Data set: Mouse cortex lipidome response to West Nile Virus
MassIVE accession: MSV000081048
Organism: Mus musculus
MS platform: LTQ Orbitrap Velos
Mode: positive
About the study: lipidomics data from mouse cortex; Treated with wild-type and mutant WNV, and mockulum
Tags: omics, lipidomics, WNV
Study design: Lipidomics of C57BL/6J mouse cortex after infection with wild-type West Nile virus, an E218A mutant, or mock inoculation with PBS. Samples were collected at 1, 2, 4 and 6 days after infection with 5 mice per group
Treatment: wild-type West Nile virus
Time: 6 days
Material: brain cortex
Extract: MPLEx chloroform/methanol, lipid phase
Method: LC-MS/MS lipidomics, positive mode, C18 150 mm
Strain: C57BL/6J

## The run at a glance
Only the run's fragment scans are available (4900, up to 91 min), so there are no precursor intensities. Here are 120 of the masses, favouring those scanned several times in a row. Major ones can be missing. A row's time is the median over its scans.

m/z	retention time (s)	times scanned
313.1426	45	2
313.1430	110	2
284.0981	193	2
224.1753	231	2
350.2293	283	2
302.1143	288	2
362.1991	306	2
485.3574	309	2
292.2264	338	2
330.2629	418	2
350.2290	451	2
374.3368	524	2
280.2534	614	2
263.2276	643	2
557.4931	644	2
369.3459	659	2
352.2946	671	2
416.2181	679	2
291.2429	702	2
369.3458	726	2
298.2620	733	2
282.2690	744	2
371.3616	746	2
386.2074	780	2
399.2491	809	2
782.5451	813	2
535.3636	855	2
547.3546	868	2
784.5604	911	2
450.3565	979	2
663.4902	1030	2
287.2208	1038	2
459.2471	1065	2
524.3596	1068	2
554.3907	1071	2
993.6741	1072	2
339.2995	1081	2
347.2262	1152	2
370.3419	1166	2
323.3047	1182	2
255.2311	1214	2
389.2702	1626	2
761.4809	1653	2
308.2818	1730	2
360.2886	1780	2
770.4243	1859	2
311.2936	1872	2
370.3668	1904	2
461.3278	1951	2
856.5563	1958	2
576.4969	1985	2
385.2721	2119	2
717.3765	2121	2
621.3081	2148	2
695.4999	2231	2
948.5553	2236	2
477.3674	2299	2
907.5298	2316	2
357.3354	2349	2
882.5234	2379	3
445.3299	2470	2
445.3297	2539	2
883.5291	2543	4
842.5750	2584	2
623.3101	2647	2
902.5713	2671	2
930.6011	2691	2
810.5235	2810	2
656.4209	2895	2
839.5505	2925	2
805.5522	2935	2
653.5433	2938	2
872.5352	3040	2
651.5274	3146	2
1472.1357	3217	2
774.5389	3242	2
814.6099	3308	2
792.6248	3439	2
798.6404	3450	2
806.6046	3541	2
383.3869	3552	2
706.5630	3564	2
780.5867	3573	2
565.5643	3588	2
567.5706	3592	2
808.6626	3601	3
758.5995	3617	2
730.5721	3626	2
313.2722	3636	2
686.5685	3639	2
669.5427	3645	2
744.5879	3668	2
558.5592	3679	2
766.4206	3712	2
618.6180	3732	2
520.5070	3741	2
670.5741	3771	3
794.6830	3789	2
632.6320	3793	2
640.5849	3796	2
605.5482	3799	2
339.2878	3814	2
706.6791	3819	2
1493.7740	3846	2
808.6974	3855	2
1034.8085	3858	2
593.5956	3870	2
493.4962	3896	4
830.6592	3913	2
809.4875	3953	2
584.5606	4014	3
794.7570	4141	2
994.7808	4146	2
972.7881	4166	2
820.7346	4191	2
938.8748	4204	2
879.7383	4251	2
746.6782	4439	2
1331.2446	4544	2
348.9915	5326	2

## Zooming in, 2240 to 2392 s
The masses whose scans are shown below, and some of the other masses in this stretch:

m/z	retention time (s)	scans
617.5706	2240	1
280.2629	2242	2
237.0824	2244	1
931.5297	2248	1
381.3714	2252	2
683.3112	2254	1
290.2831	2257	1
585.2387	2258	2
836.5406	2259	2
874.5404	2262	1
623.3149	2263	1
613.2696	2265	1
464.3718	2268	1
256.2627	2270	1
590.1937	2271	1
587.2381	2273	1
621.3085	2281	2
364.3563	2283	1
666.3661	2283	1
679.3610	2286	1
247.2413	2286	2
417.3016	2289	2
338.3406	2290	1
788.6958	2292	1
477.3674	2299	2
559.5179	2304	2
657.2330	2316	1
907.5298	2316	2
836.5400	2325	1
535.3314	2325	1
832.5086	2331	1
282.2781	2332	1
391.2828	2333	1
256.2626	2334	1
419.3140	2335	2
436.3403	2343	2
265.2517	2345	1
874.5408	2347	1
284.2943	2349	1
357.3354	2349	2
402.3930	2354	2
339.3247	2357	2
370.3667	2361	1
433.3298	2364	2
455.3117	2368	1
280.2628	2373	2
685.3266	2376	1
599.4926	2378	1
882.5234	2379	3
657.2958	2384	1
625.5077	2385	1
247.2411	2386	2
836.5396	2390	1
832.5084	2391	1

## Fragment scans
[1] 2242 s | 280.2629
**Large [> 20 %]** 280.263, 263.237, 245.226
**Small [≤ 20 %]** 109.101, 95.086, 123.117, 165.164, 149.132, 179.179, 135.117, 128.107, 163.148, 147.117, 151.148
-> Likely the lipid FA 18:2 amide (C18H33NO, [M+H]+).
Fragment ions: 280.263 C18H34NO+ precursor | 263.237 C18H31O+ | 245.226 C18H29+ | 179.179 C13H23+ | 165.164 C12H21+ | 163.148 C12H19+ | 151.148 C11H19+ | 149.132 C11H17+ | 147.117 C11H15+ | 135.117 C10H15+ | 128.107 C7H14NO+ | 123.117 C9H15+ | 109.101 C8H13+ | 95.086 C7H11+

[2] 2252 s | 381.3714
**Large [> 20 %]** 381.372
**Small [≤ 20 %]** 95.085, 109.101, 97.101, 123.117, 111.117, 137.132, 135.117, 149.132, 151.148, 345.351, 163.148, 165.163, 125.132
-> C25H49O2+; most likely C25H48O2 as [M+H]+. No structure assigned.
Fragment ions: 381.372 C25H49O2+ precursor | 345.351 C25H45+ | 165.163 C12H21+ | 163.148 C12H19+ | 151.148 C11H19+ | 149.132 C11H17+ | 137.132 C10H17+ | 135.117 C10H15+ | 125.132 C9H17+ | 123.117 C9H15+ | 111.117 C8H15+ | 109.101 C8H13+ | 97.101 C7H13+ | 95.085 C7H11+

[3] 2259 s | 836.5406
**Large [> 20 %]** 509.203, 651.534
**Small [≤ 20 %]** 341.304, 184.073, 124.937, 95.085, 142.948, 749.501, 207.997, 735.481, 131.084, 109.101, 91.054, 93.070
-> phosphatidylserine; PS 40:6; C46H78NO10P; [M+H]+.
Fragment ions: 341.304 C21H41O3+ | 131.084 C10H11+ | 109.101 C8H13+ | 95.085 C7H11+ | 93.070 C7H9+ | 91.054 C7H7+

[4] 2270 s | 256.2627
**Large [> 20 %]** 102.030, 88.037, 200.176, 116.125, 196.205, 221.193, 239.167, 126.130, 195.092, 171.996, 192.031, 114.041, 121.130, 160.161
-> Ion formula probably C16H34NO+.

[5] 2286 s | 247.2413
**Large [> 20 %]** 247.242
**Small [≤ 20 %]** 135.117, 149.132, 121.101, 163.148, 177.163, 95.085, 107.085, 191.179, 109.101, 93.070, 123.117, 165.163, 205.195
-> Ion formula C18H31+; adduct and structure open.
Fragment ions: 247.242 C18H31+ precursor | 205.195 C15H25+ | 191.179 C14H23+ | 177.163 C13H21+ | 165.163 C12H21+ | 163.148 C12H19+ | 149.132 C11H17+ | 135.117 C10H15+ | 123.117 C9H15+ | 121.101 C9H13+ | 109.101 C8H13+ | 107.085 C8H11+ | 95.085 C7H11+ | 93.070 C7H9+

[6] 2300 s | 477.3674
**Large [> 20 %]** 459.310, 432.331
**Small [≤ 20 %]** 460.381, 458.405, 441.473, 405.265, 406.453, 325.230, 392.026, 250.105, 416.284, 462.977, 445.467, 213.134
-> Ion formula probably C28H49N2O4+. This scan alone may not settle the call.

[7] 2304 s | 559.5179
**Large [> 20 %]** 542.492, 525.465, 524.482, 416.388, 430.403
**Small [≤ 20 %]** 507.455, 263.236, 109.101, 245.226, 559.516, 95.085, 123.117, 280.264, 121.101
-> Ion formula probably C36H67N2O2+.
Fragment ions: 559.516 C36H67N2O2+ precursor | 542.492 C36H64NO2+ | 524.482 C36H62NO+ | 430.403 C29H52NO+ | 416.388 C28H50NO+ | 280.264 C18H34NO+ | 263.236 C18H31O+ | 245.226 C18H29+ | 123.117 C9H15+ | 121.101 C9H13+ | 109.101 C8H13+ | 95.085 C7H11+

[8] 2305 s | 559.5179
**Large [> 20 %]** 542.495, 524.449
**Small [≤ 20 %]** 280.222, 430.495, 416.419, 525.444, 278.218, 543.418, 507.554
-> Ion formula probably C36H67N2O2+.
Fragment ions: 542.495 C36H64NO2+

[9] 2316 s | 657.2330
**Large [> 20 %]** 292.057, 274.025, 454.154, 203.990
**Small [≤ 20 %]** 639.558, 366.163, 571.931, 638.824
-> C25H41N2O18+; most likely C25H42N2O19 as [M+H-H2O]+. No structure assigned. Class: Organooxygen compounds. This scan alone may not settle the call.
Fragment ions: 454.154 C17H28NO13+ | 292.057 C14H12O7+• | 203.990 C6H4O8+•
Ranked candidates for C25H42N2O19 [M+H-H2O]+: Adgggg, CC(=O)NC1C(O)CC(OC2C(O)C(CO)OC(OC3C(O)C(CO)OC(O)C3NC(C)=O)C2O)(C(=O)O)OC1C(O)C(O)CO, p=24% | CC(=O)NC1C(O)CC(OC2C(O)C(CO)OC(OC3C(O)C(O)OC(CO)C3O)C2NC(C)=O)(C(=O)O)OC1C(O)C(O)CO, p=5% | CC(=O)NC1C(O)CC(OC2C(O)C(CO)OC(OC3C(CO)OC(O)C(O)C3O)C2NC(C)=O)(C(=O)O)OC1C(O)C(O)CO, p=5% | 3-Sialyl-N-acetyllactosamine, CC(=O)NC1OC(CO)C(OC2OC(CO)C(O)C(OC3(C(=O)O)CC(O)C(NC(C)=O)C(C(O)C(O)CO)O3)C2O)C(O)C1O, p=4% | beta-Galp-(1->3)-[beta-Neup5Ac-(2->6)]-GalpNAc, CC(=O)NC1C(O)CC(OCC2OC(O)C(NC(C)=O)C(OC3OC(CO)C(O)C(O)C3O)C2O)(C(=O)O)OC1C(O)C(O)CO, p=4% | other, p=58%

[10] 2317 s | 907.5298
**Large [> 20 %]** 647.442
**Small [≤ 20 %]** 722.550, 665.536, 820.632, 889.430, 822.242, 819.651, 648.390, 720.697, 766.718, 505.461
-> Ion formula probably C49H80O13P+. This scan alone may not settle the call.
Fragment ions: 665.536 C40H73O7+ | 647.442 C38H64O6P+

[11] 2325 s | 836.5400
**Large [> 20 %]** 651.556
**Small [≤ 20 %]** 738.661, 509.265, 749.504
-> Ion formula probably C46H79NO10P+. This scan alone may not settle the call.
Fragment ions: 651.556 C40H75O6+ | 509.265 C27H42O7P+

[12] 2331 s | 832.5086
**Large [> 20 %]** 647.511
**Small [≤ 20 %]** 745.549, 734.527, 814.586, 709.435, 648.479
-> C46H75NO10P+; most likely C46H74NO10P as [M+H]+. No structure assigned.
Fragment ions: 734.527 C43H75O7P+•

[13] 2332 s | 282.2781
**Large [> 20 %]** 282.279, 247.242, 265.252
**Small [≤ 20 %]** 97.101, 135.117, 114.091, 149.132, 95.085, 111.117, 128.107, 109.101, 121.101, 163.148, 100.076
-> Tentatively the lipid FA 18:1 amide (C18H35NO, [M+H]+).
Fragment ions: 282.279 C18H36NO+ precursor | 265.252 C18H33O+ | 247.242 C18H31+ | 149.132 C11H17+ | 135.117 C10H15+ | 128.107 C7H14NO+ | 121.101 C9H13+ | 114.091 C6H12NO+ | 111.117 C8H15+ | 109.101 C8H13+ | 100.076 C5H10NO+ | 97.101 C7H13+ | 95.085 C7H11+

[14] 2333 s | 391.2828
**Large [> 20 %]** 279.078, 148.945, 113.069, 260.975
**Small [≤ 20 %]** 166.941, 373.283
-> Ion formula probably C24H39O4+. This scan alone may not settle the call. Some main peaks are unassigned, so the spectrum may be mixed.

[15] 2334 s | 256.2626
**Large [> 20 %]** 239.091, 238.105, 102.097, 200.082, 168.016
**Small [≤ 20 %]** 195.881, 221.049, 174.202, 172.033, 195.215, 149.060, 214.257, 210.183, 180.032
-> Ion formula probably C16H34NO+. This scan alone may not settle the call. Some main peaks are unassigned, so the spectrum may be mixed.

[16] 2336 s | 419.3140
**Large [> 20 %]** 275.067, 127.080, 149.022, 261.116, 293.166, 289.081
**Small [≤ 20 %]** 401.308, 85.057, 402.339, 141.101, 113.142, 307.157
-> Ion formula C26H43O4+; adduct and structure open. This scan alone may not settle the call. Some main peaks are unassigned, so the spectrum may be mixed.

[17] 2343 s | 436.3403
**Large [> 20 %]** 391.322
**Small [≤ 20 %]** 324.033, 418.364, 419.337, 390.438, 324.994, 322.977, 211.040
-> Ion formula C26H46NO4+; adduct and structure open.
Fragment ions: 391.322 C25H43O3+
Ranked candidates for C26H42O4 [M+NH4]+: Maxacalcitol, C=C1C(=CC=C2CCCC3(C)C2CCC3C(C)OCCC(C)(C)O)CC(O)CC1O, p=9% | CC(=O)OC1CCC2(C)C(CCC3C2CCC2(C)C(C(C)CCC(=O)O)CCC32)C1, p=5% | other, p=86%

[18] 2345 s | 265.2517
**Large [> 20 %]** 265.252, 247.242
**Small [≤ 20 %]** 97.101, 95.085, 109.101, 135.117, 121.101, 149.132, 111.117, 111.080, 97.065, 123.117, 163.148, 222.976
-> Ion formula C18H33O+; adduct and structure open.
Fragment ions: 265.252 C18H33O+ precursor | 247.242 C18H31+ | 163.148 C12H19+ | 149.132 C11H17+ | 135.117 C10H15+ | 123.117 C9H15+ | 121.101 C9H13+ | 111.117 C8H15+ | 111.080 C7H11O+ | 109.101 C8H13+ | 97.101 C7H13+ | 97.065 C6H9O+ | 95.085 C7H11+

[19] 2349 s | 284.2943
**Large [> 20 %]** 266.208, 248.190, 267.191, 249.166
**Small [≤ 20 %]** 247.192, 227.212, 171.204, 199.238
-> Ion formula probably C18H38NO+. Some main peaks are unassigned, so the spectrum may be mixed.

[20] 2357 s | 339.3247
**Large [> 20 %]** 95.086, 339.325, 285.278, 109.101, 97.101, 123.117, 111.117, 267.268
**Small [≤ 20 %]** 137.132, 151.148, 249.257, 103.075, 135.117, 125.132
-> Ion formula C22H43O2+; adduct and structure open.
Fragment ions: 339.325 C22H43O2+ precursor | 285.278 C18H37O2+ | 267.268 C18H35O+ | 249.257 C18H33+ | 151.148 C11H19+ | 137.132 C10H17+ | 135.117 C10H15+ | 125.132 C9H17+ | 123.117 C9H15+ | 111.117 C8H15+ | 109.101 C8H13+ | 103.075 C5H11O2+ | 97.101 C7H13+ | 95.086 C7H11+

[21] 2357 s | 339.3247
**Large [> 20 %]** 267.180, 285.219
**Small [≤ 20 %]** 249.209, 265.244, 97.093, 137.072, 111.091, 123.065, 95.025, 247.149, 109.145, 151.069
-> Ion formula C22H43O2+; adduct and structure open. This scan alone may not settle the call. Some main peaks are unassigned, so the spectrum may be mixed.

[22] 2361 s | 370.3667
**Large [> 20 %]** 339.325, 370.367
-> Ion formula probably C23H48NO2+.
Fragment ions: 370.367 C23H48NO2+ precursor | 339.325 C22H43O2+

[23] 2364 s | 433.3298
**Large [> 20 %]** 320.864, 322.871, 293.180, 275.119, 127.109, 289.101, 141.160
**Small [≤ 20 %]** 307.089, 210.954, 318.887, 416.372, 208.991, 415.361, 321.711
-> Ion formula probably C27H45O4+. Some main peaks are unassigned, so the spectrum may be mixed.

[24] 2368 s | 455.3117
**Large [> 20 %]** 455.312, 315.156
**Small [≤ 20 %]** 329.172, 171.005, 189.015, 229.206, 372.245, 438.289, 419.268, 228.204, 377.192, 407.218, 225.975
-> C27H44NaO4+; most likely C27H44O4 as [M+Na]+. No structure assigned. Class: Benzene and substituted derivatives.
Fragment ions: 455.312 C27H44NaO4+ precursor | 329.172 C18H26NaO4+ | 315.156 C17H24NaO4+ | 189.015 C8H6NaO4+
Ranked candidates for C27H44O4 [M+Na]+: 2-O-decyl 1-O-nonyl benzene-1,2-dicarboxylate, CCCCCCCCCCOC(=O)c1ccccc1C(=O)OCCCCCCCCC, p=45% | CC(C)CCCCCCCOC(=O)c1ccccc1C(=O)OCCCCCCC(C)C, p=8% | 2-O-(8-methylnonyl) 1-O-nonyl benzene-1,2-dicarboxylate, CCCCCCCCCOC(=O)c1ccccc1C(=O)OCCCCCCCC(C)C, p=5% | 1-O-decyl 2-O-(7-methyloctyl) benzene-1,2-dicarboxylate, CCCCCCCCCCOC(=O)c1ccccc1C(=O)OCCCCCCC(C)C, p=3% | other, p=39%

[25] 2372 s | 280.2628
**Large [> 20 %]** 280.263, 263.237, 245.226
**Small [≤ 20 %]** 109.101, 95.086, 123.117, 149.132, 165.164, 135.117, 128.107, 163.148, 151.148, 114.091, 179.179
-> Likely the lipid FA 18:2 amide (C18H33NO, [M+H]+).
Fragment ions: 280.263 C18H34NO+ precursor | 263.237 C18H31O+ | 245.226 C18H29+ | 179.179 C13H23+ | 165.164 C12H21+ | 163.148 C12H19+ | 151.148 C11H19+ | 149.132 C11H17+ | 135.117 C10H15+ | 128.107 C7H14NO+ | 123.117 C9H15+ | 114.091 C6H12NO+ | 109.101 C8H13+ | 95.086 C7H11+

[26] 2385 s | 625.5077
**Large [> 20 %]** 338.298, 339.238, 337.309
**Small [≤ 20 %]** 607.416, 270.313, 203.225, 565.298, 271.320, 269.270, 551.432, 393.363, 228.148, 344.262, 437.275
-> Ion formula probably C41H67O4+.

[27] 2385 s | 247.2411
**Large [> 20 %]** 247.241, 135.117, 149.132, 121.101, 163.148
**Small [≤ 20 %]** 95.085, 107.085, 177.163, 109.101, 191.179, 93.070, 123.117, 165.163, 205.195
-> Ion formula C18H31+; adduct and structure open.
Fragment ions: 247.241 C18H31+ precursor | 205.195 C15H25+ | 191.179 C14H23+ | 177.163 C13H21+ | 165.163 C12H21+ | 163.148 C12H19+ | 149.132 C11H17+ | 135.117 C10H15+ | 123.117 C9H15+ | 121.101 C9H13+ | 109.101 C8H13+ | 107.085 C8H11+ | 95.085 C7H11+ | 93.070 C7H9+

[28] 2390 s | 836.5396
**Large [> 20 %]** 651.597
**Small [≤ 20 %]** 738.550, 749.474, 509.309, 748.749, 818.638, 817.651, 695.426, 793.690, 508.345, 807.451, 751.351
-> Ion formula probably C46H79NO10P+. This scan alone may not settle the call.

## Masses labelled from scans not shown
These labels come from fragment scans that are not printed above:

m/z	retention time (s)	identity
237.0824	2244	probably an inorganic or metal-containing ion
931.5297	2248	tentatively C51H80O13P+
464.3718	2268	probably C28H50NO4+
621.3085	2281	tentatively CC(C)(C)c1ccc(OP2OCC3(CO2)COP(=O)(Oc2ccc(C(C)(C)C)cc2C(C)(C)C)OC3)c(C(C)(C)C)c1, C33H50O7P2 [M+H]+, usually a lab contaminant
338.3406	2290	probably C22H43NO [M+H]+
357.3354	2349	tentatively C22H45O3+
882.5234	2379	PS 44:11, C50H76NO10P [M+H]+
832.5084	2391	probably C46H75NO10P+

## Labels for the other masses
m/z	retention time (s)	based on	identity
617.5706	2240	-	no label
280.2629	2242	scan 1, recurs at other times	likely FA 18:2 amide, C18H33NO [M+H]+ (perhaps background, or a peak's tail)
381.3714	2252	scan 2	probably C25H48O2 [M+H]+
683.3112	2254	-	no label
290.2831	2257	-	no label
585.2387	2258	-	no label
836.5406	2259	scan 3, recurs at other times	PS 40:6, C46H78NO10P [M+H]+ (perhaps background, or a peak's tail)
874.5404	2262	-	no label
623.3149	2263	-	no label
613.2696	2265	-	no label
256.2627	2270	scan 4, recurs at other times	tentatively C16H34NO+ (perhaps background, or a peak's tail)
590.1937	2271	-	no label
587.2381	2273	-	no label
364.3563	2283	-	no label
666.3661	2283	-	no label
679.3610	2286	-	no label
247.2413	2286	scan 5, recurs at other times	C18H31+ (perhaps background, or a peak's tail)
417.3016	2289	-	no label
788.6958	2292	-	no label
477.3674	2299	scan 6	tentatively C28H49N2O4+
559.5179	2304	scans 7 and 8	tentatively C36H67N2O2+
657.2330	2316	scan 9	probably C25H42N2O19 [M+H-H2O]+
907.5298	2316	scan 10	tentatively C49H80O13P+
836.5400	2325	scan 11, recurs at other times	tentatively C46H79NO10P+ (perhaps background, or a peak's tail)
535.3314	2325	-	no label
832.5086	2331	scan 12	probably C46H74NO10P [M+H]+
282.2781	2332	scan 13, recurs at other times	tentatively FA 18:1 amide, C18H35NO [M+H]+, usually a lab contaminant (perhaps background, or a peak's tail)
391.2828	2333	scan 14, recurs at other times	tentatively C24H39O4+ (the spectrum may be mixed) (perhaps background, or a peak's tail)
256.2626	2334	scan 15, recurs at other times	tentatively C16H34NO+ (the spectrum may be mixed) (perhaps background, or a peak's tail)
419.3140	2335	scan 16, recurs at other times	probably C26H43O4+ (the spectrum may be mixed) (perhaps background, or a peak's tail)
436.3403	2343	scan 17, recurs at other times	C26H46NO4+ (perhaps background, or a peak's tail)
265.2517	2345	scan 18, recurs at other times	C18H33O+ (perhaps background, or a peak's tail)
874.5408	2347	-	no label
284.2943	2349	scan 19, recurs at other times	tentatively C18H38NO+ (the spectrum may be mixed) (perhaps background, or a peak's tail)
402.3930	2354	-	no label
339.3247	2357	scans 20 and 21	C22H43O2+
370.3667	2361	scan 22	tentatively C23H48NO2+
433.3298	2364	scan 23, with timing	probably [M+H]+ of the molecule that gives 455.3117 (C27H44O4)
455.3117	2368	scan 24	probably C27H44O4 [M+Na]+
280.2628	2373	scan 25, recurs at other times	likely FA 18:2 amide, C18H33NO [M+H]+ (perhaps background, or a peak's tail)
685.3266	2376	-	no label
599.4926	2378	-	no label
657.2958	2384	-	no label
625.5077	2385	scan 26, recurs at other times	perhaps an isotope peak of C41H67O4+ (perhaps background, or a peak's tail)
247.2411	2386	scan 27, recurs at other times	C18H31+ (perhaps background, or a peak's tail)
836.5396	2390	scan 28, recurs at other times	tentatively C46H79NO10P+ (perhaps background, or a peak's tail)

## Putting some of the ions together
- At 2368 s, 2 masses probably come from one molecule, C27H44O4: 455.3117 [M+Na]+ and 433.3298 [M+H]+.